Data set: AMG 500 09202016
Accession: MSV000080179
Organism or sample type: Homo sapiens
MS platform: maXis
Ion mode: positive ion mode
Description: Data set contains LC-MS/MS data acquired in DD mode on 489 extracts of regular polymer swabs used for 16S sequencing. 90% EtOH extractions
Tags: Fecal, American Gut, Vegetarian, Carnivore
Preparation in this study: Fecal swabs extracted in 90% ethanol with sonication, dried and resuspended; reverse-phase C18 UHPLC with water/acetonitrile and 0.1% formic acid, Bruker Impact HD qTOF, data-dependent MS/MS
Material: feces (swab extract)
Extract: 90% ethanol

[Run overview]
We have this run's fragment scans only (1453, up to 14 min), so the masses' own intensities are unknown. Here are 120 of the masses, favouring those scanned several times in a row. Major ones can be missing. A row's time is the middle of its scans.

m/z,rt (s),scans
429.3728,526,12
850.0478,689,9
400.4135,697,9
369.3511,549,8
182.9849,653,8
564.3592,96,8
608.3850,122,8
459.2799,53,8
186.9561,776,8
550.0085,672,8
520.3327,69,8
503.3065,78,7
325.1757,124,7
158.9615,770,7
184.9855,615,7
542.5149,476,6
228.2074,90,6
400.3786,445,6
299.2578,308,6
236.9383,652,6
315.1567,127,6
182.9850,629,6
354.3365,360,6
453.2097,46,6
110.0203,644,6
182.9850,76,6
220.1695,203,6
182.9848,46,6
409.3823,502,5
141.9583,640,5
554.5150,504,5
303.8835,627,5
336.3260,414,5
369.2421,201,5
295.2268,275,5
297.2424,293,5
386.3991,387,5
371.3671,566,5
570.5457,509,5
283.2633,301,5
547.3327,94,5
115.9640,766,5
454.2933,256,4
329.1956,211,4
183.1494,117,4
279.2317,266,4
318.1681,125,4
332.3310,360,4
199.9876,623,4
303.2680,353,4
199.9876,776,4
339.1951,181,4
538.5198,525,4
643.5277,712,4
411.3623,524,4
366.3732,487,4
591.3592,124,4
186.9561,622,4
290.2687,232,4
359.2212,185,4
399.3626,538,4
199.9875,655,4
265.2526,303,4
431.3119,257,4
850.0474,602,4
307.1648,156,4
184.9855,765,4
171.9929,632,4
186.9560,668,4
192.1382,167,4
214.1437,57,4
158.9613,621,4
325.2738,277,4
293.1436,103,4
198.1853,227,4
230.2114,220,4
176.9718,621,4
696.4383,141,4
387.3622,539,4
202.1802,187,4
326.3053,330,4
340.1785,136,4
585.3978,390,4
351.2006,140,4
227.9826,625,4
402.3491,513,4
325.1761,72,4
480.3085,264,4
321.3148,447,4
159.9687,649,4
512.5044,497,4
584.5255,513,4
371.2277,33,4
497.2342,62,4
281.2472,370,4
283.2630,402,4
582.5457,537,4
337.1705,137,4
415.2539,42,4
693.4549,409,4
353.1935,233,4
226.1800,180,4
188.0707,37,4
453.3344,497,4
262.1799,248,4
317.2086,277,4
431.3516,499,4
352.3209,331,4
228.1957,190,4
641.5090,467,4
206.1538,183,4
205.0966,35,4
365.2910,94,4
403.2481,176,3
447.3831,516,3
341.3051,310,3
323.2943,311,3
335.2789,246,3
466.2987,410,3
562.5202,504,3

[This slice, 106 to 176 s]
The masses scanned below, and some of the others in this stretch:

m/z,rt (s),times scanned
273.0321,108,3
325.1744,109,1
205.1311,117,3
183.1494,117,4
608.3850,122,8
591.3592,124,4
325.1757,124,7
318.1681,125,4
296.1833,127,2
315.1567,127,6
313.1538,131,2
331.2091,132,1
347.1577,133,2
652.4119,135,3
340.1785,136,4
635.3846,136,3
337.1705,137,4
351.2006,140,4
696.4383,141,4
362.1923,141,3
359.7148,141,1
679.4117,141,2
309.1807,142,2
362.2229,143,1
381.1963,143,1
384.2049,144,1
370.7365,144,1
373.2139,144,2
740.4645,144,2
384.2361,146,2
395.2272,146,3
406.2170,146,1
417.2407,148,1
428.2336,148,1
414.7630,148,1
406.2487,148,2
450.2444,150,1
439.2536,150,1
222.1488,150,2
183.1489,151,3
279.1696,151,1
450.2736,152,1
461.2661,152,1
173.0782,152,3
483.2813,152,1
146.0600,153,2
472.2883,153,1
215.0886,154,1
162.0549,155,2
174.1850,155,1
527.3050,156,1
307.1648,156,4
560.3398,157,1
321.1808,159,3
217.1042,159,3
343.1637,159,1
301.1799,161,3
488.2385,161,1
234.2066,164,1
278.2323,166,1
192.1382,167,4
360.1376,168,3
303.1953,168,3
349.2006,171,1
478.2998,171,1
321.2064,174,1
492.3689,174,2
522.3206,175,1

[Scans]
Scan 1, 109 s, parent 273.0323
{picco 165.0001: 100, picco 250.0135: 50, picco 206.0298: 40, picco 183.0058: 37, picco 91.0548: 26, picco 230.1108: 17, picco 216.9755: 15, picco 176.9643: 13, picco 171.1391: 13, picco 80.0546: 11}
By mass alone: 91.0548 C7H7+. Possible markers: 91.0548 (benzyl or tropylium). No confident formula. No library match.

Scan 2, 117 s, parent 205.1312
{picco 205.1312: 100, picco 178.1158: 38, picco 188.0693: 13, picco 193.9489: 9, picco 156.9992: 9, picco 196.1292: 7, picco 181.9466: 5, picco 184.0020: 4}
Ion formula C10H18N2NaO+; adduct and structure open. A better scan would help confirm this.

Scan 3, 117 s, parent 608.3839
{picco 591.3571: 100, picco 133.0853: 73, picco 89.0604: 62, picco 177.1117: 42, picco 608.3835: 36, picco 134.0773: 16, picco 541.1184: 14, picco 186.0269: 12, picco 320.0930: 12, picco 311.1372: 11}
Likely HO-PEG13-OH, OCCOCCOCCOCCOCCOCCOCCOCCOCCOCCOCCOCCOCCO (C26H54O14, [M+NH4]+). Class: Organooxygen compounds.
Chance of each structure for C26H54O14 [M+NH4]+:
HO-PEG13-OH, OCCOCCOCCOCCOCCOCCOCCOCCOCCOCCOCCOCCOCCO (0.83)
other (0.17)
Peak assignments:
89.0604 = C4H9O2+ from *CCOCCO
133.0853 = C6H13O3+ from *CCOCCOCCO
177.1117 = C8H17O4+ from *CCOCCOCCOCCO
311.1372 = C15H21NO6+•
591.3571 = C26H55O14+ loss of NH3
608.3835 = C26H58NO14+ precursor

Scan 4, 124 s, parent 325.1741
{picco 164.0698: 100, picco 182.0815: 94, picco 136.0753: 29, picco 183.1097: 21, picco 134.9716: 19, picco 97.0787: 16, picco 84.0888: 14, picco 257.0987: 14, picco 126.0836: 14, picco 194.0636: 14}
Best ion formula, uncertain: C16H25N2O5+. A better scan would help confirm this.

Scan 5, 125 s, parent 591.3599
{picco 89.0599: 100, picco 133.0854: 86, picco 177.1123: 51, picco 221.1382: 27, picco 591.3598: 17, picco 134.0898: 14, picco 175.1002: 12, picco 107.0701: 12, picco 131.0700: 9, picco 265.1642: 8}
Elutes with scan 3, and together they fit one molecule, C26H54O14, as [M+NH4]+ there and [M+H]+ here. [M+H]+ of C26H54O14. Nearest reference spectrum HO-PEG13-OH, OCCOCCOCCOCCOCCOCCOCCOCCOCCOCCOCCOCCOCCO; the fit is partial, so an isomer is as likely.
Peak assignments:
89.0599 = C4H9O2+
131.0700 = C6H11O3+
133.0854 = C6H13O3+
177.1123 = C8H17O4+
221.1382 = C10H21O5+
265.1642 = C12H25O6+
591.3598 = C26H55O14+ precursor

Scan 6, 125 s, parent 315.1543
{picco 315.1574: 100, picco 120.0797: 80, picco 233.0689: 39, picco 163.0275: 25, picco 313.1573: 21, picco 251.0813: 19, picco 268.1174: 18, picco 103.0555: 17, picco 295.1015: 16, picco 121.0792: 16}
No confident formula. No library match.

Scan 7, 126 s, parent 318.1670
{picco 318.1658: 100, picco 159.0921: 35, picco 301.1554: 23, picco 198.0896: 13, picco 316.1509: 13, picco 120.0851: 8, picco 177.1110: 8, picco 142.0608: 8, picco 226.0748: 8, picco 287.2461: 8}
By mass alone: 142.0608 C5H8N3O2+. No confident formula. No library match.

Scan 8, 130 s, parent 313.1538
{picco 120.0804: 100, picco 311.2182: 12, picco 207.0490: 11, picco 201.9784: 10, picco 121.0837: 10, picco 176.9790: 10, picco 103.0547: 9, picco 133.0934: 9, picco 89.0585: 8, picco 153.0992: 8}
[M+H]+ of C18H20N2O3; a weak lead is Phe-Phe, NC(Cc1ccccc1)C(=O)NC(Cc1ccccc1)C(=O)O or something close to it. Class: Carboxylic acids and derivatives.
Peak assignments:
103.0547 = C8H7+
120.0804 = C8H10N+ loss of C10H11NO3

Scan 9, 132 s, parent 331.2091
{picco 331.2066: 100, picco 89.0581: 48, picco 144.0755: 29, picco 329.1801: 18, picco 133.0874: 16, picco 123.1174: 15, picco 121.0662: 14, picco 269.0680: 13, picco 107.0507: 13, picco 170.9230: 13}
By mass alone: 123.1174 C9H15+. No confident formula. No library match.

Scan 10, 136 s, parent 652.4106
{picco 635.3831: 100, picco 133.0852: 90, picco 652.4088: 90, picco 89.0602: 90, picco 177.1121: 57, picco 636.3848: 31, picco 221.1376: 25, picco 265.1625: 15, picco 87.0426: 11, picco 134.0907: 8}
Likely HO-PEG14-OH, OCCOCCOCCOCCOCCOCCOCCOCCOCCOCCOCCOCCOCCOCCO (C28H58O15, [M+NH4]+). Class: Organooxygen compounds.
Chance of each structure for C28H58O15 [M+NH4]+:
HO-PEG14-OH, OCCOCCOCCOCCOCCOCCOCCOCCOCCOCCOCCOCCOCCOCCO (0.85)
other (0.15)
Peak assignments:
89.0602 = C4H9O2+ from *CCOCCO
133.0852 = C6H13O3+ from *CCOCCOCCO
177.1121 = C8H17O4+ from *CCOCCOCCOCCO
221.1376 = C10H21O5+ from *CCOCCOCCOCCOCCO
635.3831 = C28H59O15+ loss of NH3
652.4088 = C28H62NO15+ precursor

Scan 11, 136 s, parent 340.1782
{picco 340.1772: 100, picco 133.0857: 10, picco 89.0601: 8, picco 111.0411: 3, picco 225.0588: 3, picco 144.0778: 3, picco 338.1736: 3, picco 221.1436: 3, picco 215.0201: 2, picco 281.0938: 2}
By mass alone: 133.0857 C6H13O3+, 89.0601 C4H9O2+. Possible markers: 133.0857 (polyethylene glycol unit), 89.0601 (polyethylene glycol unit). No confident formula. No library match.

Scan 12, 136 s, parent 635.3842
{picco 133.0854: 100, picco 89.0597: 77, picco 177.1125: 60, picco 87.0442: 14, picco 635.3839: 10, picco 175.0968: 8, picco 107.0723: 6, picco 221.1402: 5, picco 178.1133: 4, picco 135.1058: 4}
Comes out with scan 10, and the two masses fit one molecule, C28H58O15, as [M+NH4]+ there and [M+H]+ here. Likely HO-PEG14-OH, OCCOCCOCCOCCOCCOCCOCCOCCOCCOCCOCCOCCOCCOCCO (C28H58O15, [M+H]+). Class: Organooxygen compounds.
Chance of each structure for C28H58O15 [M+H]+:
HO-PEG14-OH, OCCOCCOCCOCCOCCOCCOCCOCCOCCOCCOCCOCCOCCOCCO (0.79)
other (0.21)
Peak assignments:
87.0442 = C4H7O2+
89.0597 = C4H9O2+ from *CCOCCO
133.0854 = C6H13O3+ from *CCOCCOCCO
175.0968 = C8H15O4+
177.1125 = C8H17O4+ from *CCOCCOCCOCCO
635.3839 = C28H59O15+ precursor

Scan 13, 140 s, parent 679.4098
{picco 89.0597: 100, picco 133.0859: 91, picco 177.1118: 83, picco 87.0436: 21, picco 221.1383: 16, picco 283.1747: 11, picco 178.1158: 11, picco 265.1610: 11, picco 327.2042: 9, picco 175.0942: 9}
Tentatively HO-PEG15-OH, OCCOCCOCCOCCOCCOCCOCCOCCOCCOCCOCCOCCOCCOCCOCCO (C30H62O16, [M+H]+). Class: Organooxygen compounds.
Chance of each structure for C30H62O16 [M+H]+:
HO-PEG15-OH, OCCOCCOCCOCCOCCOCCOCCOCCOCCOCCOCCOCCOCCOCCOCCO (0.67)
other (0.33)
Peak assignments:
87.0436 = C4H7O2+
89.0597 = C4H9O2+
133.0859 = C6H13O3+
177.1118 = C8H17O4+
221.1383 = C10H21O5+
283.1747 = C12H27O7+

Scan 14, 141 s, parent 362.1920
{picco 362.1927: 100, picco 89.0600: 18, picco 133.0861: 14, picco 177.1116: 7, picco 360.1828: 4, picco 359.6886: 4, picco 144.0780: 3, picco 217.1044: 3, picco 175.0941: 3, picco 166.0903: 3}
By mass alone: 133.0861 C6H13O3+, 89.0600 C4H9O2+. Possible markers: 133.0861 (polyethylene glycol unit), 89.0600 (polyethylene glycol unit). Tentative formulas, best first: C15H28N3O7+ 0.50. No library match.

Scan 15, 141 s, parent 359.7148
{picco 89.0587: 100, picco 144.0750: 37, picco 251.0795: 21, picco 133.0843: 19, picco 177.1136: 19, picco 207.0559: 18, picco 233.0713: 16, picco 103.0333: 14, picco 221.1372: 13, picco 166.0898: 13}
No confident formula. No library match.

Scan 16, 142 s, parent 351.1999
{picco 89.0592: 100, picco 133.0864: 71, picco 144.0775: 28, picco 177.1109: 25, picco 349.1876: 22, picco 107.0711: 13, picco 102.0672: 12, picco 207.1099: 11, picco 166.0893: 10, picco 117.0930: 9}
Best ion formula, uncertain: C16H31O8+. A better scan would help confirm this.
Chance of each structure for C16H30O8 [M+H]+:
OCCOCCOCCOCC#CCOCCOCCOCCO (0.06)
C#COCCOCCOCCOCCOCCOCCOCCO (0.04)
other (0.90)
Peak assignments:
89.0592 = C4H9O2+
107.0711 = C4H11O3+
133.0864 = C6H13O3+

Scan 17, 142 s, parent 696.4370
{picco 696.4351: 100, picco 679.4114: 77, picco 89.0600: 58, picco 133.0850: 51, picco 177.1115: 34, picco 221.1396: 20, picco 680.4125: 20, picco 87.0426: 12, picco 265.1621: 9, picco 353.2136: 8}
Elutes with scan 13, and together they fit one molecule, C30H62O16, as [M+H]+ there and [M+NH4]+ here. Likely HO-PEG15-OH, OCCOCCOCCOCCOCCOCCOCCOCCOCCOCCOCCOCCOCCOCCOCCO or a close isomer (C30H62O16, [M+NH4]+). A better scan would help confirm this.
Chance of each structure for C30H62O16 [M+NH4]+:
HO-PEG15-OH, OCCOCCOCCOCCOCCOCCOCCOCCOCCOCCOCCOCCOCCOCCOCCO (0.47)
other (0.53)
Peak assignments:
89.0600 = C4H9O2+
133.0850 = C6H13O3+
177.1115 = C8H17O4+
353.2136 = C26H27N+•
679.4114 = C30H63O16+ loss of NH3
696.4351 = C30H66NO16+ precursor

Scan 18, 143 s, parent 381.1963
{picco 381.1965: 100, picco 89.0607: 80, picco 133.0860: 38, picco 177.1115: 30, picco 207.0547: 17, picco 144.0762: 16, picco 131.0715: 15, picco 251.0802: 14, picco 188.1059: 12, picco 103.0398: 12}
By mass alone: 144.0762 C5H10N3O2+, 133.0860 C6H13O3+. Possible markers: 133.0860 (polyethylene glycol unit). No confident formula. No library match.

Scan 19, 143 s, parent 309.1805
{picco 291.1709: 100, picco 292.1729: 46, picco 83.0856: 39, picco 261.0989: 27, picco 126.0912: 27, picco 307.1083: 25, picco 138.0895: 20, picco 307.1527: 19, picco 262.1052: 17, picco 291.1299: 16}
Likely formula C16H24N2O4 ([M+H]+, ion C16H25N2O4+).
Peak assignments:
83.0856 = C6H11+
126.0912 = C7H12NO+ loss of C9H13NO3
291.1709 = C16H23N2O3+ loss of H2O

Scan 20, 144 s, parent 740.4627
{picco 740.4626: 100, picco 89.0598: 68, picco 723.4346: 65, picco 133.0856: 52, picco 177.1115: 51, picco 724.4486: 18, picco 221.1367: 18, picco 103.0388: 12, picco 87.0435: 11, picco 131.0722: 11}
Tentatively HO-PEG16-OH, OCCOCCOCCOCCOCCOCCOCCOCCOCCOCCOCCOCCOCCOCCOCCOCCO (C32H66O17, [M+NH4]+). Class: Organooxygen compounds.
Chance of each structure for C32H66O17 [M+NH4]+:
HO-PEG16-OH, OCCOCCOCCOCCOCCOCCOCCOCCOCCOCCOCCOCCOCCOCCOCCOCCO (0.65)
other (0.35)
Peak assignments:
87.0435 = C4H7O2+
89.0598 = C4H9O2+
103.0388 = C4H7O3+
133.0856 = C6H13O3+
177.1115 = C8H17O4+
723.4346 = C32H67O17+ loss of NH3
740.4626 = C32H70NO17+ precursor

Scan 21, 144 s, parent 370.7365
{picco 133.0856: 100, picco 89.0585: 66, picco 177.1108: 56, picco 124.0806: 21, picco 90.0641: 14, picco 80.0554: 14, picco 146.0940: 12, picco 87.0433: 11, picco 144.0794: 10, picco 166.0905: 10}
No confident formula. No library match.

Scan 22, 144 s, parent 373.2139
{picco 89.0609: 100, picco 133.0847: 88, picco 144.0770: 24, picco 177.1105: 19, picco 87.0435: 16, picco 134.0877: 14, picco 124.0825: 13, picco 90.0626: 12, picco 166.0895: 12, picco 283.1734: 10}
By mass alone: 87.0435 C4H7O2+. No confident formula. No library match.

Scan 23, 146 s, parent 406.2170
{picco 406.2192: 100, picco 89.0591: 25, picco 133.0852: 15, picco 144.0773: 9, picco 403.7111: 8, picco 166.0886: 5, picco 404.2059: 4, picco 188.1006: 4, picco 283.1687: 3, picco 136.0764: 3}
By mass alone: 136.0764 C8H10NO+, 89.0591 C4H9O2+. Possible markers: 89.0591 (polyethylene glycol unit). No confident formula. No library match.

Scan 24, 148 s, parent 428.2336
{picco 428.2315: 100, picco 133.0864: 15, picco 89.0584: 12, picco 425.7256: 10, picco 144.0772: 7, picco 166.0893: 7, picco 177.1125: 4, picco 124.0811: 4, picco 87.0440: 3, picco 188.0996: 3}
By mass alone: 133.0864 C6H13O3+, 87.0440 C4H7O2+. Possible markers: 133.0864 (polyethylene glycol unit). No confident formula. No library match.

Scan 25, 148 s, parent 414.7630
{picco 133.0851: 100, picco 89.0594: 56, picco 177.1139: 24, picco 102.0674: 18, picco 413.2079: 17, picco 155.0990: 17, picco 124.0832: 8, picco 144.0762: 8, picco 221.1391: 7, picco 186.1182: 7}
By mass alone: 144.0762 C5H10N3O2+, 89.0594 C4H9O2+. Possible markers: 89.0594 (polyethylene glycol unit). No confident formula. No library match.

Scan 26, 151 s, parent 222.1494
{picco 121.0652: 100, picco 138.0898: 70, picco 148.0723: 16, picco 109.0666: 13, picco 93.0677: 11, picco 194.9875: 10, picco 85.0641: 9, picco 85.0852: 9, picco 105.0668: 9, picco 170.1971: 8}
Ion formula C13H20NO2+; adduct and structure open.

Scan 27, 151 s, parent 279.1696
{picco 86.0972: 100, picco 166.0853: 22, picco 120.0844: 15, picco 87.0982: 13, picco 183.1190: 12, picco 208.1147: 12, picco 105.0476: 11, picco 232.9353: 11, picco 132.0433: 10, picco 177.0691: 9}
Likely formula C15H22N2O3 ([M+H]+, ion C15H23N2O3+). Class: Carboxylic acids and derivatives.
Chance of each structure for C15H22N2O3 [M+H]+:
H-Leu-Phe-OH, CC(C)CC(N)C(=O)NC(Cc1ccccc1)C(=O)O (0.07)
H-Ile-Phe, CCC(C)C(N)C(=O)NC(Cc1ccccc1)C(=O)O (0.03)
other (0.90)
Peak assignments:
86.0972 = C5H12N+ loss of C10H11NO3
166.0853 = C9H12NO2+ loss of C6H11NO

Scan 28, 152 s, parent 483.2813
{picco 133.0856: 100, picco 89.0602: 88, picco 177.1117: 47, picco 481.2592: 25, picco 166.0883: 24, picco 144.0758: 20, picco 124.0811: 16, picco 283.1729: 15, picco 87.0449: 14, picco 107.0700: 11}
By mass alone: 107.0700 C4H11O3+, 89.0602 C4H9O2+. Possible markers: 89.0602 (polyethylene glycol unit). No confident formula. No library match.

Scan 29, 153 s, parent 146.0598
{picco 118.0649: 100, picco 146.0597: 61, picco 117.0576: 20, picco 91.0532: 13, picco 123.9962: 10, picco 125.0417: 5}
Ion formula C9H8NO+; adduct and structure open.
Peak assignments:
117.0576 = C8H7N+•
118.0649 = C8H8N+ loss of CO
146.0597 = C9H8NO+ precursor

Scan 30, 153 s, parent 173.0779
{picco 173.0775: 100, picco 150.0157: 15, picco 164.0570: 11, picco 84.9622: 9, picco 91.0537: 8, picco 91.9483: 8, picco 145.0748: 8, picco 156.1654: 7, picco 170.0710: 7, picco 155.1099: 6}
No confident formula. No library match.

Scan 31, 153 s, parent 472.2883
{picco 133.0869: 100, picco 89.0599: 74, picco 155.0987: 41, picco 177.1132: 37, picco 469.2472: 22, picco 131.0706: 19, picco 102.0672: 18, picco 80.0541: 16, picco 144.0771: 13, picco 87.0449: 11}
By mass alone: 131.0706 C6H11O3+, 89.0599 C4H9O2+. Possible markers: 89.0599 (polyethylene glycol unit). No confident formula. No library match.

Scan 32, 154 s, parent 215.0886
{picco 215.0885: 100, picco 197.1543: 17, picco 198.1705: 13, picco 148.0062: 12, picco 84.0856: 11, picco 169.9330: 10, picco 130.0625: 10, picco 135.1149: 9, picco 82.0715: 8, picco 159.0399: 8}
Best ion formula, uncertain: C8H16NaO5+. This ion alone may not settle the call.

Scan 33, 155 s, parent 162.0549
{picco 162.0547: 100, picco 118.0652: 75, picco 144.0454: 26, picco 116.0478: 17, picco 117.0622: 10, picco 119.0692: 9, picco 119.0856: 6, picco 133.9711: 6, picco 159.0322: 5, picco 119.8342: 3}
Best ion formula, uncertain: C9H8NO2+. Possibly formed in the source.
Peak assignments:
118.0652 = C8H8N+ loss of CO2
144.0454 = C9H6NO+ loss of H2O
162.0547 = C9H8NO2+ precursor

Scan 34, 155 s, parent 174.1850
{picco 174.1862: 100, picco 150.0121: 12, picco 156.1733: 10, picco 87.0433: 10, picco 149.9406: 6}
Best ion formula, uncertain: C10H24NO+.

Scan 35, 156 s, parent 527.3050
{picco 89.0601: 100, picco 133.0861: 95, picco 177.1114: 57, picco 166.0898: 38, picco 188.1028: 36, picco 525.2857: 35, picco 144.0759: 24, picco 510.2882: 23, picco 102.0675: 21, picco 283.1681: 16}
Best ion formula, uncertain: C24H47O12+. A better scan would help confirm this.
Chance of each structure for C24H46O12 [M+H]+:
C#COCCOCCOCCOCCOCCOCCOCCOCCOCCOCCOCCO (0.07)
C=C(C)C(=O)OCCOCCOCCOCCOCCOCCOCCOCCOCCOCCO (0.03)
other (0.90)
Peak assignments:
89.0601 = C4H9O2+
133.0861 = C6H13O3+
177.1114 = C8H17O4+
283.1681 = C19H23O2+

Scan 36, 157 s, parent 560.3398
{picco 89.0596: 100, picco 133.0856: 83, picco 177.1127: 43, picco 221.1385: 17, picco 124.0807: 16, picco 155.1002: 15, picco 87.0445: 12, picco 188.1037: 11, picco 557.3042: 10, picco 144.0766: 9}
By mass alone: 144.0766 C5H10N3O2+, 89.0596 C4H9O2+, 87.0445 C4H7O2+. Possible markers: 89.0596 (polyethylene glycol unit). No confident formula. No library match.

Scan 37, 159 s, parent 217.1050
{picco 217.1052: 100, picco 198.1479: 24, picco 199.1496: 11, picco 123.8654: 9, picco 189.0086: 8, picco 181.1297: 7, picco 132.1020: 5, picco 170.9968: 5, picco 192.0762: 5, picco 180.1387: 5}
No confident formula. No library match.

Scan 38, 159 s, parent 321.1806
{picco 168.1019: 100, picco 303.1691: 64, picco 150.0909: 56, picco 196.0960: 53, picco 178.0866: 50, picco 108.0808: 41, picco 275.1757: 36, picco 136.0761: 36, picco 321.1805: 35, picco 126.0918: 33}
Likely formula C17H24N2O4 ([M+H]+, ion C17H25N2O4+).
Peak assignments:
108.0808 = C7H10N+
126.0918 = C7H12NO+ loss of C10H13NO3
136.0761 = C8H10NO+ loss of C9H15NO3
150.0909 = C9H12NO+ loss of C8H13NO3
168.1019 = C9H14NO2+ loss of C8H11NO2
178.0866 = C10H12NO2+ loss of C7H13NO2
196.0960 = C10H14NO3+ loss of C7H11NO
275.1757 = C16H23N2O2+ loss of CH2O2
303.1691 = C17H23N2O3+ loss of H2O
321.1805 = C17H25N2O4+ precursor

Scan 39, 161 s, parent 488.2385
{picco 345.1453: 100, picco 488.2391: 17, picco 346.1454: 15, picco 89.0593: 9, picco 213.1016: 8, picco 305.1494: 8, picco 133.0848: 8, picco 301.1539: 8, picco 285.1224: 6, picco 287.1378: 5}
Ion formula C25H34N3O7+; adduct and structure open.
Peak assignments:
213.1016 = C13H13N2O+
285.1224 = C16H17N2O3+
287.1378 = C16H19N2O3+
301.1539 = C17H21N2O3+ loss of C8H13NO4
305.1494 = C16H21N2O4+ loss of C9H13NO3
345.1453 = C18H21N2O5+ loss of C7H13NO2
488.2391 = C25H34N3O7+ precursor

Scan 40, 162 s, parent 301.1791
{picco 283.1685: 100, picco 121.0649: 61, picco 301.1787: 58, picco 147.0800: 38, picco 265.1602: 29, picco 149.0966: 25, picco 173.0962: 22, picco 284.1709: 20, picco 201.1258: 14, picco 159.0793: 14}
Likely formula C19H24O3 ([M+H]+, ion C19H25O3+). Class: Steroids and steroid derivatives.
Chance of each structure for C19H24O3 [M+H]+:
CC12C=CC(=O)C=C1CCC1C2C(O)CC2(C)C(=O)CCC12 (0.15)
CC12C=CC(=O)CC1=CC(O)C1C2CCC2(C)C(=O)CCC12 (0.04)
CC12C=CC(=O)C=C1CCC1C2CC(O)C2(C)C(=O)CCC12 (0.03)
14-Hydroxyandrosta-1,4-diene-3,17-dione, CC12C=CC(=O)C=C1CCC1C2CCC2(C)C(=O)CCC12O (0.03)
other (0.75)
Peak assignments:
121.0649 = C8H9O+ loss of C11H16O2
147.0800 = C10H11O+ loss of C9H14O2
149.0966 = C10H13O+ loss of C9H12O2
173.0962 = C12H13O+ loss of C7H12O2
283.1685 = C19H23O2+ loss of H2O
301.1787 = C19H25O3+ precursor

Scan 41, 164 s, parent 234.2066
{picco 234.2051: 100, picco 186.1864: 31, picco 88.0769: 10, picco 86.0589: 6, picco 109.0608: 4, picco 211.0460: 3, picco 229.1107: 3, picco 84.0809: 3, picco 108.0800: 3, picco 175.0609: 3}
Ion formula C12H28NO3+; adduct and structure open. A better scan would help confirm this.

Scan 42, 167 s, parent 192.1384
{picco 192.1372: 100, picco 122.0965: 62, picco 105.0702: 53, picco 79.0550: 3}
Likely formula C12H17NO ([M+H]+, ion C12H18NO+).
Chance of each structure for C12H17NO [M+H]+:
N-Phenethylisobutyramide, CC(C)C(=O)NCCc1ccccc1 (0.24)
C4 0 N-Acyl 2-phenylethylamine, CCCC(=O)NCCc1ccccc1 (0.13)
other (0.63)
Peak assignments:
79.0550 = C6H7+ loss of C6H11NO
105.0702 = C8H9+ loss of C4H9NO
122.0965 = C8H12N+ loss of C4H6O
192.1372 = C12H18NO+ precursor

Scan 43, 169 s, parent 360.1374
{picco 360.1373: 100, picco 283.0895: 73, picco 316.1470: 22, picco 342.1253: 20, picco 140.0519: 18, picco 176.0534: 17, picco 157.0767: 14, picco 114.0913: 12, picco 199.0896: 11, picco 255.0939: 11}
Likely formula C18H21N3O3S ([M+H]+, ion C18H22N3O3S+).
Peak assignments:
114.0913 = C6H12NO+
140.0519 = C7H10NS+
157.0767 = C10H9N2+
176.0534 = C10H10NS+ loss of C8H12N2O3
199.0896 = C9H15N2OS+ loss of C9H7NO2
255.0939 = C15H15N2S+ loss of C3H7NO3
283.0895 = C16H15N2OS+ loss of C2H7NO2
316.1470 = C17H22N3OS+ loss of CO2
360.1373 = C18H22N3O3S+ precursor

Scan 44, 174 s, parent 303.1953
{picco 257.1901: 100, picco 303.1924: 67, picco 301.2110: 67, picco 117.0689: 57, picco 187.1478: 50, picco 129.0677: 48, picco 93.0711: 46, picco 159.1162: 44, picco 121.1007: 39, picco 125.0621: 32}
Mass differences fit CH2O2 to 257.1901. By mass alone: 159.1162 C12H15+, 121.1007 C9H13+. No confident formula. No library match.

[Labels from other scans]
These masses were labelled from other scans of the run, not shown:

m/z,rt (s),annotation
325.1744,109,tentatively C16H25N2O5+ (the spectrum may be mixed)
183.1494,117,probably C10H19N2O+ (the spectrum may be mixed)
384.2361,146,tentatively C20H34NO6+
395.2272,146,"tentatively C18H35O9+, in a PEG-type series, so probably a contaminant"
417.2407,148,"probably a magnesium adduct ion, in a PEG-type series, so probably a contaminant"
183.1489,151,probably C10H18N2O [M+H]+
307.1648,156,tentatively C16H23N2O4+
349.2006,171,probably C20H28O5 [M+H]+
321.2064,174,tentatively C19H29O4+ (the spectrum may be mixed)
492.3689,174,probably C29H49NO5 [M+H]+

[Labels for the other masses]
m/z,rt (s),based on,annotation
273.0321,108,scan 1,not assigned
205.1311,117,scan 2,probably C10H18N2NaO+
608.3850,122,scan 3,"likely HO-PEG13-OH, C26H54O14 [M+NH4]+, usually a lab contaminant"
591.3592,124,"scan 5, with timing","probably [M+H]+ of the molecule that gives 608.3850 (likely HO-PEG13-OH), usually a lab contaminant"
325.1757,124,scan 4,tentatively C16H25N2O5+
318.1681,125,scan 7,not assigned
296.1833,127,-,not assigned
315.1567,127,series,"likely a PEG-type polymer or detergent, in a series 44.026 Da apart in neutral mass"
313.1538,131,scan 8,"tentatively Phe-Phe or an isomer, C18H20N2O3 [M+H]+"
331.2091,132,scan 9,not assigned
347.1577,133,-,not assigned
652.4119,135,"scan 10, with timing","probably [M+NH4]+ of the molecule that gives 635.3846 (likely HO-PEG14-OH), usually a lab contaminant"
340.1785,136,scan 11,not assigned
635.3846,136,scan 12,"likely HO-PEG14-OH, C28H58O15 [M+H]+, usually a lab contaminant"
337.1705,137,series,"likely a PEG-type polymer or detergent, in a series 44.026 Da apart in neutral mass"
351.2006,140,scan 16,"tentatively C16H31O8+, in a PEG-type series, so probably a contaminant"
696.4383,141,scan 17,"likely HO-PEG15-OH or an isomer, C30H62O16 [M+NH4]+, usually a lab contaminant"
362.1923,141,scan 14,not assigned
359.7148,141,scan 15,not assigned
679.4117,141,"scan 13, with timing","probably [M+H]+ of the molecule that gives 696.4383 (likely HO-PEG15-OH or an isomer), usually a lab contaminant"
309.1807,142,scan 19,probably C16H24N2O4 [M+H]+
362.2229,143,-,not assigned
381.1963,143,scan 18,not assigned
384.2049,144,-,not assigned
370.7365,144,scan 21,not assigned
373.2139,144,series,"likely a PEG-type polymer or detergent, in a series 44.026 Da apart in neutral mass"
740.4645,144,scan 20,"tentatively HO-PEG16-OH, C32H66O17 [M+NH4]+, usually a lab contaminant"
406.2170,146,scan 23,not assigned
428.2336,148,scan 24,not assigned
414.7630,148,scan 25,not assigned
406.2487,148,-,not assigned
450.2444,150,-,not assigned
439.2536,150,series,"likely a PEG-type polymer or detergent, in a series 44.026 Da apart in neutral mass"
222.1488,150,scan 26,probably C13H20NO2+
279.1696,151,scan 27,probably C15H22N2O3 [M+H]+
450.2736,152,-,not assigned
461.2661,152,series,"likely a PEG-type polymer or detergent, in a series 44.026 Da apart in neutral mass"
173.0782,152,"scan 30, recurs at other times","not assigned (perhaps background, or a peak's tail)"
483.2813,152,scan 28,not assigned
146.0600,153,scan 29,C9H8NO+
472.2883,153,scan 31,not assigned
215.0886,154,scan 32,tentatively C8H16NaO5+
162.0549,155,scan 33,tentatively C9H8NO2+
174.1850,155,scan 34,tentatively C10H24NO+
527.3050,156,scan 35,tentatively C24H47O12+
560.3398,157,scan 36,not assigned
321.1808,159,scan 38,probably C17H24N2O4 [M+H]+
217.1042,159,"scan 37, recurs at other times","not assigned (perhaps background, or a peak's tail)"
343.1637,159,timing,probably [M+Na]+ of the molecule that gives 321.1808 (C17H24N2O4)
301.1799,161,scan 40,probably C19H24O3 [M+H]+
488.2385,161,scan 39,C25H34N3O7+
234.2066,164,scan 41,probably C12H28NO3+
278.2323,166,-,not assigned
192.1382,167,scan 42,probably C12H17NO [M+H]+
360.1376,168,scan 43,probably C18H21N3O3S [M+H]+
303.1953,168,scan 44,not assigned
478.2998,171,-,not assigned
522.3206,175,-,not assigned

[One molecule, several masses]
- At 122 s, 2 masses probably come from one molecule, likely HO-PEG13-OH (C26H54O14), usually a lab contaminant: 608.3850 [M+NH4]+ and 591.3592 [M+H]+.
- At 136 s, 2 masses probably come from one molecule, likely HO-PEG14-OH (C28H58O15), usually a lab contaminant: 635.3846 [M+H]+ and 652.4119 [M+NH4]+.
- At 141 s, 2 masses probably come from one molecule, likely HO-PEG15-OH or an isomer (C30H62O16), usually a lab contaminant: 696.4383 [M+NH4]+ and 679.4117 [M+H]+.
- At 159 s, 2 masses probably come from one molecule, C17H24N2O4: 321.1808 [M+H]+ and 343.1637 [M+Na]+.